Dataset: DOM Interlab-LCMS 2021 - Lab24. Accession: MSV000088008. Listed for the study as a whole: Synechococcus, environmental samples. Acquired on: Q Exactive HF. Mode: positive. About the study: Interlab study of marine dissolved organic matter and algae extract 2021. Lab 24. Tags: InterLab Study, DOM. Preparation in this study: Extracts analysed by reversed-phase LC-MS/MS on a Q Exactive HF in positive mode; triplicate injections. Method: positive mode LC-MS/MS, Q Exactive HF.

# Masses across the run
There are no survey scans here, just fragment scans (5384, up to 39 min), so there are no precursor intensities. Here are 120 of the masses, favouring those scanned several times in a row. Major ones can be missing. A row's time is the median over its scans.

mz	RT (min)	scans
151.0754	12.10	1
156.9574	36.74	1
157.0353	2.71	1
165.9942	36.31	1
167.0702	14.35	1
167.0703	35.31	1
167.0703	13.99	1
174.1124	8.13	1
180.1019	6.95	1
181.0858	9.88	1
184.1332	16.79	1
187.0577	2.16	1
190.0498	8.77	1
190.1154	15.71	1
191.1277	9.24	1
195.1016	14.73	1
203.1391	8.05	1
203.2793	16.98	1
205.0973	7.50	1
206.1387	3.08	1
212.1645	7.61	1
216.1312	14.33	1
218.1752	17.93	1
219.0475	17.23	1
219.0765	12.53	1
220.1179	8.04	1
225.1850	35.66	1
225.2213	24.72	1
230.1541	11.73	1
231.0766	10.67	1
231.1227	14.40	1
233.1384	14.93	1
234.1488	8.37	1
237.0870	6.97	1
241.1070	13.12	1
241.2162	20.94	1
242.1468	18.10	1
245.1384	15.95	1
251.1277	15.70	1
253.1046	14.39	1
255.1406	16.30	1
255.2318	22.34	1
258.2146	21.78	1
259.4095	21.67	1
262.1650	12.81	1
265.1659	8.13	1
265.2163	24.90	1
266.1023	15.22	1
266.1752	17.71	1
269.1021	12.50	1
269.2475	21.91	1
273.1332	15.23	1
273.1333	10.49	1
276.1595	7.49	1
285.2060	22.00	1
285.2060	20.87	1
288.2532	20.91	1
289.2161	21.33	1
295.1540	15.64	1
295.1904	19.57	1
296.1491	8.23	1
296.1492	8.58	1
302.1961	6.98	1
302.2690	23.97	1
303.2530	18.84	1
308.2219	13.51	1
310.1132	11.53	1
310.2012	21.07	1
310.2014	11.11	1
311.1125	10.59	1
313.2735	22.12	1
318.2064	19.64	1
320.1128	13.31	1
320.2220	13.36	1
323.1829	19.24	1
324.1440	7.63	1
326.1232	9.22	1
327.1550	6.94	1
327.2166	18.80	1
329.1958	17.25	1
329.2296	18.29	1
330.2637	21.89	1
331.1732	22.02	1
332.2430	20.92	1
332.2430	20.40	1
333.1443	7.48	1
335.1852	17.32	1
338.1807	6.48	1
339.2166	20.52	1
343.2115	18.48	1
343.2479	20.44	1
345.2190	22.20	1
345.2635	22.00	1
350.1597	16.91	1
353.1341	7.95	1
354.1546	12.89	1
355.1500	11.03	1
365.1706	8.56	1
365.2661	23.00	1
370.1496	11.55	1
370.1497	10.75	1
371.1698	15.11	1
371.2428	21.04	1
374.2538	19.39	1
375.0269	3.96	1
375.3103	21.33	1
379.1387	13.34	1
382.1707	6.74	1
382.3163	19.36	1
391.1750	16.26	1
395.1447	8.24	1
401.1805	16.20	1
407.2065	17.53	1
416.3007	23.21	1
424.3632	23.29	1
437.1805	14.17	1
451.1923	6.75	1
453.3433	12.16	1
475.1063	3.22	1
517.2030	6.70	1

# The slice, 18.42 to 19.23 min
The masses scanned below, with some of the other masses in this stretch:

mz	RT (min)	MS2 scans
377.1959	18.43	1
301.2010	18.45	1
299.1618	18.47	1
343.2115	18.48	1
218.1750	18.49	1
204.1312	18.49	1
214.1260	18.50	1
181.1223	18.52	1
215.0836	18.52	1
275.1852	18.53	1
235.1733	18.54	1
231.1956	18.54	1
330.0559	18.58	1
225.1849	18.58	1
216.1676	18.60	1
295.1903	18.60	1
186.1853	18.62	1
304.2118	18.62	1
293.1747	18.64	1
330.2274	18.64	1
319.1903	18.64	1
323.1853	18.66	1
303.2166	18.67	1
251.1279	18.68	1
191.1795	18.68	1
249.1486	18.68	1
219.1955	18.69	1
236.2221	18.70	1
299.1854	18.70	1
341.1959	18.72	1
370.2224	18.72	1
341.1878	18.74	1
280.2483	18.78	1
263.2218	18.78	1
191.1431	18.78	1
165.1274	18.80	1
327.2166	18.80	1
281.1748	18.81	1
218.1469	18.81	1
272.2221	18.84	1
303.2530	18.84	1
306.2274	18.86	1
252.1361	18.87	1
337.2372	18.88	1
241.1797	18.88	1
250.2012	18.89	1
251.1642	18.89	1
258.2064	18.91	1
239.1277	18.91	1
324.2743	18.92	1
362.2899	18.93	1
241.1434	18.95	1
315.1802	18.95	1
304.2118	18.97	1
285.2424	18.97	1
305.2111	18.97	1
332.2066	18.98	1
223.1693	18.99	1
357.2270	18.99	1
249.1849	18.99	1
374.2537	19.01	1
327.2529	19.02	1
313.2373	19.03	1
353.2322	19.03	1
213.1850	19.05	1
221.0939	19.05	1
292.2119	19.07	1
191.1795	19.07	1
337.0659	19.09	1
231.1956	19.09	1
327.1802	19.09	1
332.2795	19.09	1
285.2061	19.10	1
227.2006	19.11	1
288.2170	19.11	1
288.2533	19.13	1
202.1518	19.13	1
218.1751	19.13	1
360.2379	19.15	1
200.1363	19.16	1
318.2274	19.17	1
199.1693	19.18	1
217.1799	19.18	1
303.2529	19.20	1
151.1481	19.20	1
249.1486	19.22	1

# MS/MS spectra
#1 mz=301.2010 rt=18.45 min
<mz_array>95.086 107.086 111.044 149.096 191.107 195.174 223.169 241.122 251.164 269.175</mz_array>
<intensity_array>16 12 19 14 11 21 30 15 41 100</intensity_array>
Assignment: Ion C16H29O5+, likely [M+H]+ of C16H28O5; structure open.
Peaks: 95.086 C7H11+ | 107.086 C8H11+ | 111.044 C6H7O2+ | 149.096 C10H13O+ | 195.174 C13H23O+ | 223.169 C14H23O2+ (C2H6O3 lost) | 251.164 C15H23O3+ | 269.175 C15H25O4+ (CH4O lost)

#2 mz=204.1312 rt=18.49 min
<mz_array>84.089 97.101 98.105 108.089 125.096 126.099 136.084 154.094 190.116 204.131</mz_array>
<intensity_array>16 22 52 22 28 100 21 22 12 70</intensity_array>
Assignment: The ion is C10H19O4+. The selected precursor is its M+1 isotope peak.

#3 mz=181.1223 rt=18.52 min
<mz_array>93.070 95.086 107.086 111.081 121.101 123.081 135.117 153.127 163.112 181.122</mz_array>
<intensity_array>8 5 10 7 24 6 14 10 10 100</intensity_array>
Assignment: Tentatively Dihydroactinidiolide, CC1(C)CCCC2(C)OC(=O)C=C12 (C11H16O2, [M+H]+). Likely class: Benzofurans.
Chance of each structure for C11H16O2 [M+H]+: 0.62 Dihydroactinidiolide, CC1(C)CCCC2(C)OC(=O)C=C12 | 0.38 other
Peaks: 93.070 C7H9+ (C4H8O2 lost) | 95.086 C7H11+ (C4H6O2 lost) | 107.086 C8H11+ (C3H6O2 lost) | 111.081 C7H11O+ (C4H6O lost) | 121.101 C9H13+ (C2H4O2 lost) | 123.081 C8H11O+ (C3H6O lost) | 135.117 C10H15+ (CH2O2 lost) | 153.127 C10H17O+ (CO lost) | 163.112 C11H15O+ (H2O lost) | 181.122 precursor

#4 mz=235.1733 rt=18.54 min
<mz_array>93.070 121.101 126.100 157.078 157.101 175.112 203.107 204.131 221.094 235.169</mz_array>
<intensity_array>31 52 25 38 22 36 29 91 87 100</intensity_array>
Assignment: Losses from the precursor: CH5N to 204.131. Formula: undetermined. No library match.

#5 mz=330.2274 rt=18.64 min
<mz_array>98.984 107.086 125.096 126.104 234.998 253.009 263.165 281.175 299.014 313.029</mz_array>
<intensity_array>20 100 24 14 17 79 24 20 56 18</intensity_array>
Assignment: Ion C17H32NO5+, likely [M+NH4]+ of C17H28O5; structure open.

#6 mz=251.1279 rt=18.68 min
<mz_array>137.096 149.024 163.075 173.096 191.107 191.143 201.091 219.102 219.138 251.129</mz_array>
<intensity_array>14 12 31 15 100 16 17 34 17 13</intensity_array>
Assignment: Ion C14H19O4+, likely [M+H]+ of C14H18O4; structure open.
Peaks: 137.096 C9H13O+ | 149.024 C8H5O3+ | 163.075 C10H11O2+ (C4H8O2 lost) | 173.096 C12H13O+ (C2H6O3 lost) | 191.107 C12H15O2+ (C2H4O2 lost) | 201.091 C13H13O2+ | 219.102 C13H15O3+ (CH4O lost) | 251.129 precursor

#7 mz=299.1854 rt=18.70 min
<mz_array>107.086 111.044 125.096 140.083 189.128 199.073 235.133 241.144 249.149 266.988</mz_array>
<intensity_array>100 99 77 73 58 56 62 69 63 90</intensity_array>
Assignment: Ion C16H27O5+, likely [M+H]+ of C16H26O5; structure open.
Peaks: 107.086 C8H11+ | 111.044 C6H7O2+ | 125.096 C8H13O+ | 189.128 C13H17O+ | 235.133 C14H19O3+ | 241.144 C13H21O4+ (C3H6O lost) | 249.149 C15H21O3+

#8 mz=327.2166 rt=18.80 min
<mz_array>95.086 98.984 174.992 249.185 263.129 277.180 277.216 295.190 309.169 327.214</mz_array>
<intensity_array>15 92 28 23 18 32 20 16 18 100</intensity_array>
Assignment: Losses from the precursor: CH4O to 295.190. Low-mass fragments fit 95.086 C7H11+. Formula: undetermined. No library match.

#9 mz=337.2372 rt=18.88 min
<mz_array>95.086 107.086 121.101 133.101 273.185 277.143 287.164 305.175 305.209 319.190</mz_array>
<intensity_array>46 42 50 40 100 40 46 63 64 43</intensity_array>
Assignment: Ion C20H33O4+, likely [M+H]+ of C20H32O4; structure open.
Peaks: 95.086 C7H11+ | 107.086 C8H11+ | 121.101 C9H13+ | 133.101 C10H13+ | 273.185 C18H25O2+

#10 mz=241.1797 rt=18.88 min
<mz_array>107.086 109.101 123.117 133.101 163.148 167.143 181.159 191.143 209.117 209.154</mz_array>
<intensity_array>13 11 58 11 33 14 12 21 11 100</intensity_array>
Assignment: The ion is C14H25O3+.
Peaks: 107.086 C8H11+ | 109.101 C8H13+ | 123.117 C9H15+ | 163.148 C12H19+ (C2H6O3 lost) | 167.143 C11H19O+ (C3H6O2 lost) | 181.159 C12H21O+ (C2H4O2 lost) | 191.143 C13H19O+ | 209.154 C13H21O2+ (CH4O lost)

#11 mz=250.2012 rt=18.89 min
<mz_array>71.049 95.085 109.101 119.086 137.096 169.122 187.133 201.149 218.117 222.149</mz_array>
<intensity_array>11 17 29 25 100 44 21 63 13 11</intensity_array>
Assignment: [M+NH4]+ of C12H24O4; a weak lead is methyl 9,9-dimethoxynonanoate, COC(=O)CCCCCCCC(OC)OC or something close to it.
Chance of each structure for C12H24O4 [M+NH4]+: 0.16 methyl 9,9-dimethoxynonanoate, COC(=O)CCCCCCCC(OC)OC | 0.84 other
Peaks: 71.049 C4H7O+ | 95.085 C7H11+ | 109.101 C8H13+ | 119.086 C9H11+ | 137.096 C9H13O+ | 169.122 C10H17O2+ | 187.133 C10H19O3+ | 201.149 C11H21O3+

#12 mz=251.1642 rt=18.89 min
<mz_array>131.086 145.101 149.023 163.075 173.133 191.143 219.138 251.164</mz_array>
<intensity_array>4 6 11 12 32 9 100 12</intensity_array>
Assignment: Level 3: related to the [M+H]+ ion of Methyl jasmonate, CCC=CCC1C(=O)CCC1CC(=O)OC, with +C2H2 (+26.0157 Da). Ion C15H23O3+, neutral C15H22O3. The link is tentative.
Peaks: 131.086 C10H11+ | 145.101 C11H13+ | 163.075 C10H11O2+ (C5H12O lost) | 173.133 C13H17+ (C2H6O3 lost) | 191.143 C13H19O+ (C2H4O2 lost) | 219.138 C14H19O2+ (CH4O lost) | 251.164 precursor

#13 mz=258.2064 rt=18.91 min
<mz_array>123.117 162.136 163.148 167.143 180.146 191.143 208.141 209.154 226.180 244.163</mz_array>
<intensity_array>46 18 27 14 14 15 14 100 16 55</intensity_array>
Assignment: Ion C14H28NO3+, likely [M+NH4]+ of C14H24O3; structure open.
Peaks: 123.117 C9H15+ | 163.148 C12H19+ | 167.143 C11H19O+ (C3H9NO2 lost) | 191.143 C13H19O+ | 209.154 C13H21O2+ | 226.180 C13H24NO2+ (CH4O lost)

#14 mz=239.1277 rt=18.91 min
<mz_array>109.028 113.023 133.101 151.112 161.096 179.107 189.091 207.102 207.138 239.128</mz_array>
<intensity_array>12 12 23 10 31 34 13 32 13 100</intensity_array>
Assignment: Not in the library, but it fragments like Methyl jasmonate (CCC=CCC1C(=O)CCC1CC(=O)OC) offset by +13.9793 = +O -H2. Formula C13H18O4, [M+H]+. The link is tentative.
Peaks: 109.028 C6H5O2+ | 133.101 C10H13+ | 151.112 C10H15O+ (C3H4O3 lost) | 161.096 C11H13O+ (C2H6O3 lost) | 179.107 C11H15O2+ (C2H4O2 lost) | 189.091 C12H13O2+ | 207.102 C12H15O3+ (CH4O lost) | 239.128 precursor

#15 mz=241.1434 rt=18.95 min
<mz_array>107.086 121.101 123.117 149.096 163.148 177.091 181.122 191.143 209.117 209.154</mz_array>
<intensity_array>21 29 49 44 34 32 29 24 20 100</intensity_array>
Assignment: The ion is C13H21O4+.
Peaks: 107.086 C8H11+ | 121.101 C9H13+ | 123.117 C9H15+ | 149.096 C10H13O+ (C3H8O3 lost) | 163.148 C12H19+ (CH2O4 lost) | 177.091 C11H13O2+ | 181.122 C11H17O2+ (C2H4O2 lost) | 209.117 C12H17O3+ (CH4O lost)

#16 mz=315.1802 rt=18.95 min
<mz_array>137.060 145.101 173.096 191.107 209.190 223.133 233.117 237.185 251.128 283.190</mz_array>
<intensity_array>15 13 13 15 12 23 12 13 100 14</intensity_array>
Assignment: Ion C16H27O6+, likely [M+H]+ of C16H26O6; structure open.
Peaks: 137.060 C8H9O2+ | 145.101 C11H13+ | 173.096 C12H13O+ | 209.190 C14H25O+ | 223.133 C13H19O3+ (C3H8O3 lost) | 233.117 C14H17O3+ | 237.185 C15H25O2+ (CH2O4 lost) | 251.128 C14H19O4+

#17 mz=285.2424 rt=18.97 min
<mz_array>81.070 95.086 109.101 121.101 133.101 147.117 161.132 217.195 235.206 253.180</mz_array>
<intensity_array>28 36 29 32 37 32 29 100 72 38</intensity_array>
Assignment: The ion is C17H33O3+.
Peaks: 81.070 C6H9+ | 95.086 C7H11+ | 109.101 C8H13+ | 121.101 C9H13+ | 133.101 C10H13+ | 147.117 C11H15+ | 217.195 C16H25+ | 235.206 C16H27O+

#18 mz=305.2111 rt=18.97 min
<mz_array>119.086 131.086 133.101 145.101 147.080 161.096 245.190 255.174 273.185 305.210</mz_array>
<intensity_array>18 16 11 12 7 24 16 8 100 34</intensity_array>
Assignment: The ion is C19H29O3+.
Peaks: 119.086 C9H11+ | 131.086 C10H11+ | 133.101 C10H13+ | 145.101 C11H13+ | 147.080 C10H11O+ | 161.096 C11H13O+ | 245.190 C17H25O+ (C2H4O2 lost) | 255.174 C18H23O+ | 273.185 C18H25O2+ (CH4O lost) | 305.210 precursor

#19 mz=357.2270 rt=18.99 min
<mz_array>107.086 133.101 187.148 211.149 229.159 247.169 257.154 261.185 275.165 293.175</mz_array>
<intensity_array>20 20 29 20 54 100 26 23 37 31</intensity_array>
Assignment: Ion C19H33O6+, likely [M+H]+ of C19H32O6; structure open.
Peaks: 107.086 C8H11+ | 133.101 C10H13+ | 187.148 C14H19+ | 211.149 C16H19+ | 229.159 C16H21O+ | 247.169 C16H23O2+ | 257.154 C17H21O2+ | 261.185 C17H25O2+ | 275.165 C17H23O3+ | 293.175 C17H25O4+

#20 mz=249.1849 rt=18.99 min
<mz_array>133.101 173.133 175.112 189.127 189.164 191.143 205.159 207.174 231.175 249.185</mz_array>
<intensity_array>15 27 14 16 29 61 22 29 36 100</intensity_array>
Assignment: The ion is C16H25O2+. Possibly formed in the source.
Peaks: 133.101 C10H13+ | 173.133 C13H17+ (C3H8O2 lost) | 175.112 C12H15O+ (C4H10O lost) | 189.127 C13H17O+ (C3H8O lost) | 189.164 C14H21+ (C2H4O2 lost) | 191.143 C13H19O+ (C3H6O lost) | 205.159 C14H21O+ (C2H4O lost) | 207.174 C14H23O+ (C2H2O lost) | 231.175 C16H23O+ (H2O lost) | 249.185 precursor

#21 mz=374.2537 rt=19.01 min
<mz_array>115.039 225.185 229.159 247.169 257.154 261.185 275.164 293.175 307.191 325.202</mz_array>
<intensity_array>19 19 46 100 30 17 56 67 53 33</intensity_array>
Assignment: Appears at about the same time as scan 19, and the two masses fit one molecule, C19H32O6, as [M+H]+ there and [M+NH4]+ here. So this ion is probably C19H36NO6+.
Peaks: 115.039 C5H7O3+ | 225.185 C14H25O2+ | 229.159 C16H21O+ | 247.169 C16H23O2+ | 257.154 C17H21O2+ | 261.185 C17H25O2+ | 275.164 C17H23O3+ | 293.175 C17H25O4+ | 307.191 C18H27O4+ | 325.202 C18H29O5+

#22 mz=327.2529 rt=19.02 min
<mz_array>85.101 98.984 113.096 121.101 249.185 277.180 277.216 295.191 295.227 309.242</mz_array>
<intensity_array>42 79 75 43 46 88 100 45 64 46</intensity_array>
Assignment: Ion C19H35O4+, likely [M+H]+ of C19H34O4; structure open.
Peaks: 85.101 C6H13+ | 113.096 C7H13O+ | 121.101 C9H13+ | 249.185 C16H25O2+ | 277.216 C18H29O2+ | 295.227 C18H31O3+ (CH4O lost) | 309.242 C19H33O3+ (H2O lost)

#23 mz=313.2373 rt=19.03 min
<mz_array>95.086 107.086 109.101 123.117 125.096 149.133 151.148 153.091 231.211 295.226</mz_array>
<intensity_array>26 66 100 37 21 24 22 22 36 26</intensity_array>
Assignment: Ion C18H33O4+, likely [M+H]+ of C18H32O4; structure open.
Peaks: 95.086 C7H11+ | 107.086 C8H11+ | 109.101 C8H13+ | 123.117 C9H15+ | 125.096 C8H13O+ | 149.133 C11H17+ | 151.148 C11H19+ | 153.091 C9H13O2+ | 231.211 C17H27+ | 295.226 C18H31O3+ (H2O lost)

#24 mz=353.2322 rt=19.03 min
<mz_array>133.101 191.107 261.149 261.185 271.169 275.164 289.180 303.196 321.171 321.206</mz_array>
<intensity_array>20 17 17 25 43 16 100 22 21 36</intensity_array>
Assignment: Ion C20H33O5+, likely [M+H]+ of C20H32O5; structure open.
Peaks: 133.101 C10H13+ | 191.107 C12H15O2+ | 261.185 C17H25O2+ (C3H8O3 lost) | 271.169 C18H23O2+ | 275.164 C17H23O3+ | 289.180 C18H25O3+ | 303.196 C19H27O3+ | 321.206 C19H29O4+ (CH4O lost)

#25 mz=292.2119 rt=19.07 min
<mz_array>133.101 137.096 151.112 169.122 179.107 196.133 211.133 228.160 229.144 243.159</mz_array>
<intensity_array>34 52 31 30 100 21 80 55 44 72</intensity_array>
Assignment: The ion is C14H30NO5+.
Peaks: 133.101 C10H13+ | 137.096 C9H13O+ | 151.112 C10H15O+ | 179.107 C11H15O2+ | 196.133 C11H18NO2+ | 211.133 C12H19O3+ | 228.160 C12H22NO3+ | 229.144 C12H21O4+ | 243.159 C13H23O4+

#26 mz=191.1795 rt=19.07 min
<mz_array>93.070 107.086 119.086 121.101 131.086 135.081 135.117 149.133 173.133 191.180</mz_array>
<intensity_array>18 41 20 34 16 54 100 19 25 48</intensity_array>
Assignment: The ion is C14H23+.
Peaks: 93.070 C7H9+ (C7H14 lost) | 107.086 C8H11+ (C6H12 lost) | 119.086 C9H11+ (C5H12 lost) | 121.101 C9H13+ (C5H10 lost) | 135.117 C10H15+ (C4H8 lost) | 149.133 C11H17+ (C3H6 lost) | 191.180 precursor

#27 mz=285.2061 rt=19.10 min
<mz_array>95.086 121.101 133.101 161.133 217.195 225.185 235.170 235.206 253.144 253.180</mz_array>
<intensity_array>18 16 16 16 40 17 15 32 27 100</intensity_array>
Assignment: The ion is C16H29O4+.
Peaks: 95.086 C7H11+ | 121.101 C9H13+ | 133.101 C10H13+ | 225.185 C14H25O2+ (C2H4O2 lost) | 235.170 C15H23O2+ | 253.180 C15H25O3+ (CH4O lost)

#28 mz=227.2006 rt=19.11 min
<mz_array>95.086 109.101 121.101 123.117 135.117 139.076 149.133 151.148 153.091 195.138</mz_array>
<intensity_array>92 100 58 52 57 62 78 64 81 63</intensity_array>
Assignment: Ion C14H27O2+, likely [M+H]+ of C14H26O2; structure open.
Peaks: 95.086 C7H11+ | 109.101 C8H13+ | 121.101 C9H13+ | 123.117 C9H15+ | 149.133 C11H17+ | 151.148 C11H19+ (C3H8O2 lost)

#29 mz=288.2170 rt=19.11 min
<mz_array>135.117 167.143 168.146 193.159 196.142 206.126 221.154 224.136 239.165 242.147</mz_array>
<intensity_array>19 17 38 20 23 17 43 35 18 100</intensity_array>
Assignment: Ion C15H30NO4+, likely [M+NH4]+ of C15H26O4; structure open. Much of the strong signal is not assigned to this ion.

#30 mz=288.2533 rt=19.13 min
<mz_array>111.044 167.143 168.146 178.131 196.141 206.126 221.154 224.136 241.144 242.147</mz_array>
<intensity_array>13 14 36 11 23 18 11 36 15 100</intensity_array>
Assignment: The ion is C16H34NO3+. A better scan would help confirm this. Much of the strong signal is not assigned to this ion.

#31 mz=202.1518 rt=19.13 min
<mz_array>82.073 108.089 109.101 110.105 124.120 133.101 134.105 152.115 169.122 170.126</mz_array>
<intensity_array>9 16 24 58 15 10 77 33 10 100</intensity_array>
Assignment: The ion is C11H21O3+. The selected precursor is its M+1 isotope peak.

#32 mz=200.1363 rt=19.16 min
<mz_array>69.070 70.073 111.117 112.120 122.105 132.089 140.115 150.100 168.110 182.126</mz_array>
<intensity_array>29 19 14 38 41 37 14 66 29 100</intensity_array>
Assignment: The ion is C11H19O3+. The selected precursor is its M+1 isotope peak.

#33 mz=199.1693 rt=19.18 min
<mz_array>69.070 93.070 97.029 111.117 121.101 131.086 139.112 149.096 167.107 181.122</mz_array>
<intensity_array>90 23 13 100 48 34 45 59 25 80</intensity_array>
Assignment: Ion C12H23O2+, likely [M+H]+ of C12H22O2; structure open.
Chance of each structure for C12H22O2 [M+H]+: 0.09 7-Hexyloxepan-2-one, CCCCCCC1CCCCC(=O)O1 | 0.07 [(3R)-3,7-dimethyloct-7-enyl] acetate, C=C(C)CCCC(C)CCOC(C)=O | 0.03 4-(2,2,3-trimethylcyclopentyl)butanoic acid, CC1CCC(CCCC(=O)O)C1(C)C | 0.81 other
Peaks: 69.070 C5H9+ | 93.070 C7H9+ | 111.117 C8H15+ (C4H8O2 lost) | 121.101 C9H13+ | 139.112 C9H15O+ (C3H8O lost)

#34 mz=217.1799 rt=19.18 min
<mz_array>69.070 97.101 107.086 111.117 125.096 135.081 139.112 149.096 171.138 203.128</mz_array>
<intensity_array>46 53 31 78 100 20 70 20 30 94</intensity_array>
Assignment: Ion C12H25O3+, likely [M+H]+ of C12H24O3; structure open.
Peaks: 69.070 C5H9+ | 97.101 C7H13+ | 107.086 C8H11+ | 111.117 C8H15+ | 139.112 C9H15O+ | 171.138 C10H19O2+ (C2H6O lost)

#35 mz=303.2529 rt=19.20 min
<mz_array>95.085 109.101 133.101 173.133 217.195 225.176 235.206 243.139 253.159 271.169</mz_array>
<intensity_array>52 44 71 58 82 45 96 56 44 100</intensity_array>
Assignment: Ion C17H35O4+, likely [M+H]+ of C17H34O4; structure open.

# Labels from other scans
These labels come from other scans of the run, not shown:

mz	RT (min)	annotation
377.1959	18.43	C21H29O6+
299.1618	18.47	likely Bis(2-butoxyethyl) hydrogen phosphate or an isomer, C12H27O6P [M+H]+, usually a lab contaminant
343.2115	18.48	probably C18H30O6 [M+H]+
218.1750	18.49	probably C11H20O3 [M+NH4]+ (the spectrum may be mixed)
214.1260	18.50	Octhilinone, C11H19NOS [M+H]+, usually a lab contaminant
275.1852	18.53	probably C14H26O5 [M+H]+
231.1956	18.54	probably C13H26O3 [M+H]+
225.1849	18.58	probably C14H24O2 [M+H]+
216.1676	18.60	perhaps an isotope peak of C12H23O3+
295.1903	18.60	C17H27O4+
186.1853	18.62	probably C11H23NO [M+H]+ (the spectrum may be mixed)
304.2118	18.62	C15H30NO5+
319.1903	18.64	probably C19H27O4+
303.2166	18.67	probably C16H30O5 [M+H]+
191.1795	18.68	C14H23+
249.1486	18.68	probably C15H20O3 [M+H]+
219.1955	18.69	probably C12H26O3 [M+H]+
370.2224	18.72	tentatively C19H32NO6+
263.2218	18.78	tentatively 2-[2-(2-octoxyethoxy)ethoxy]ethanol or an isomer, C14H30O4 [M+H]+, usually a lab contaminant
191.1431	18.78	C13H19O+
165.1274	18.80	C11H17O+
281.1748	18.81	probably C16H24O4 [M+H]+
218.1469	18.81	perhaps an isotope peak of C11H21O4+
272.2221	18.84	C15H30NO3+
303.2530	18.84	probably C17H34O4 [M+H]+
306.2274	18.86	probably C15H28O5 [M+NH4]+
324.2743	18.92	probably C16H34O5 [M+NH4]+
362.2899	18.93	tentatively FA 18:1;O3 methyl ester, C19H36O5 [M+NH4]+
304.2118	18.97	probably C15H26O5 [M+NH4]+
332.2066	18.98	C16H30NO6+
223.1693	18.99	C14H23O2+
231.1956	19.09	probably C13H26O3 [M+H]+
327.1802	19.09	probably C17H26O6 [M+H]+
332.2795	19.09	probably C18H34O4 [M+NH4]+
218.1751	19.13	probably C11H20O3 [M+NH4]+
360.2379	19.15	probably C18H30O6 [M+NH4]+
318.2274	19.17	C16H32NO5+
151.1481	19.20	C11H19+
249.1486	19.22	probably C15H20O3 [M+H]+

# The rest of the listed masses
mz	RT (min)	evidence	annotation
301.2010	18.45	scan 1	probably C16H28O5 [M+H]+
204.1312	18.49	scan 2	perhaps an isotope peak of C10H19O4+
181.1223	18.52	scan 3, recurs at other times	tentatively Dihydroactinidiolide, C11H16O2 [M+H]+ (perhaps background, or a peak's tail)
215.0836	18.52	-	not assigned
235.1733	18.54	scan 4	not assigned
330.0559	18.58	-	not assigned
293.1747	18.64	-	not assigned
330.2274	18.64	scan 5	probably C17H28O5 [M+NH4]+
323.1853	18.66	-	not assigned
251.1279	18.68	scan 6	probably C14H18O4 [M+H]+
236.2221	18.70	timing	probably [M+NH4]+ of the molecule that gives 219.1955 (C12H26O3)
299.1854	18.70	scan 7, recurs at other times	probably C16H26O5 [M+H]+ (perhaps background, or a peak's tail)
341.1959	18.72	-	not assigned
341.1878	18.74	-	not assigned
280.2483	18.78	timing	probably [M+NH4]+ of the molecule that gives 263.2218 (tentatively 2-[2-(2-octoxyethoxy)ethoxy]ethanol or an isomer), usually a lab contaminant
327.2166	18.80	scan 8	not assigned
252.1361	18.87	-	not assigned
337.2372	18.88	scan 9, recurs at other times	probably C20H32O4 [M+H]+ (perhaps background, or a peak's tail)
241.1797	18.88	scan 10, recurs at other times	C14H25O3+ (perhaps background, or a peak's tail)
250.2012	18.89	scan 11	tentatively methyl 9,9-dimethoxynonanoate or an isomer, C12H24O4 [M+NH4]+
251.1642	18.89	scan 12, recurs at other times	probably C15H22O3 [M+H]+ (perhaps background, or a peak's tail)
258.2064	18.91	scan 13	probably C14H24O3 [M+NH4]+
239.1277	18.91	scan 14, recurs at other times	probably C13H18O4 [M+H]+ (perhaps background, or a peak's tail)
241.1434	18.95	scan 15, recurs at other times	C13H21O4+ (perhaps background, or a peak's tail)
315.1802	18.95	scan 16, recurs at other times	probably C16H26O6 [M+H]+ (perhaps background, or a peak's tail)
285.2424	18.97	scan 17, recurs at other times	C17H33O3+ (perhaps background, or a peak's tail)
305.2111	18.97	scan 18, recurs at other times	C19H29O3+ (perhaps background, or a peak's tail)
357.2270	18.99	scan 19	probably C19H32O6 [M+H]+
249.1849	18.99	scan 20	C16H25O2+
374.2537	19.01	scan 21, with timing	probably [M+NH4]+ of the molecule that gives 357.2270 (C19H32O6)
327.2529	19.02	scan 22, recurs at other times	probably C19H34O4 [M+H]+ (perhaps background, or a peak's tail)
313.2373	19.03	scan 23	probably C18H32O4 [M+H]+
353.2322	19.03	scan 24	probably C20H32O5 [M+H]+
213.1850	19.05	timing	probably [M+H-H2O]+ of the molecule that gives 231.1956 (C13H26O3)
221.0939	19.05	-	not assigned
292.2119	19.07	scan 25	C14H30NO5+
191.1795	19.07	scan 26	C14H23+
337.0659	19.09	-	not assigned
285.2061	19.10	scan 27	C16H29O4+
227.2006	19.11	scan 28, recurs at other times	probably C14H26O2 [M+H]+ (perhaps background, or a peak's tail)
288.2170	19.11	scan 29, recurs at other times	probably C15H26O4 [M+NH4]+ (the spectrum may be mixed) (perhaps background, or a peak's tail)
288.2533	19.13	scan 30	probably C16H34NO3+ (the spectrum may be mixed)
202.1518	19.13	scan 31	perhaps an isotope peak of C11H21O3+
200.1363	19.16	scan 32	perhaps an isotope peak of C11H19O3+
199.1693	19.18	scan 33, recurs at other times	probably C12H22O2 [M+H]+ (perhaps background, or a peak's tail)
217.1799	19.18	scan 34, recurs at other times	probably C12H24O3 [M+H]+ (perhaps background, or a peak's tail)
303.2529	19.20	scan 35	probably C17H34O4 [M+H]+

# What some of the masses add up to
- At 18.69 min, 2 masses probably come from one molecule, C12H26O3: 219.1955 [M+H]+ and 236.2221 [M+NH4]+.
- At 18.78 min, 2 masses probably come from one molecule, tentatively 2-[2-(2-octoxyethoxy)ethoxy]ethanol or an isomer (C14H30O4), usually a lab contaminant: 263.2218 [M+H]+ and 280.2483 [M+NH4]+.
- At 18.99 min, 2 masses probably come from one molecule, C19H32O6: 357.2270 [M+H]+ and 374.2537 [M+NH4]+.
- At 19.09 min, 2 masses probably come from one molecule, C13H26O3: 231.1956 [M+H]+ and 213.1850 [M+H-H2O]+.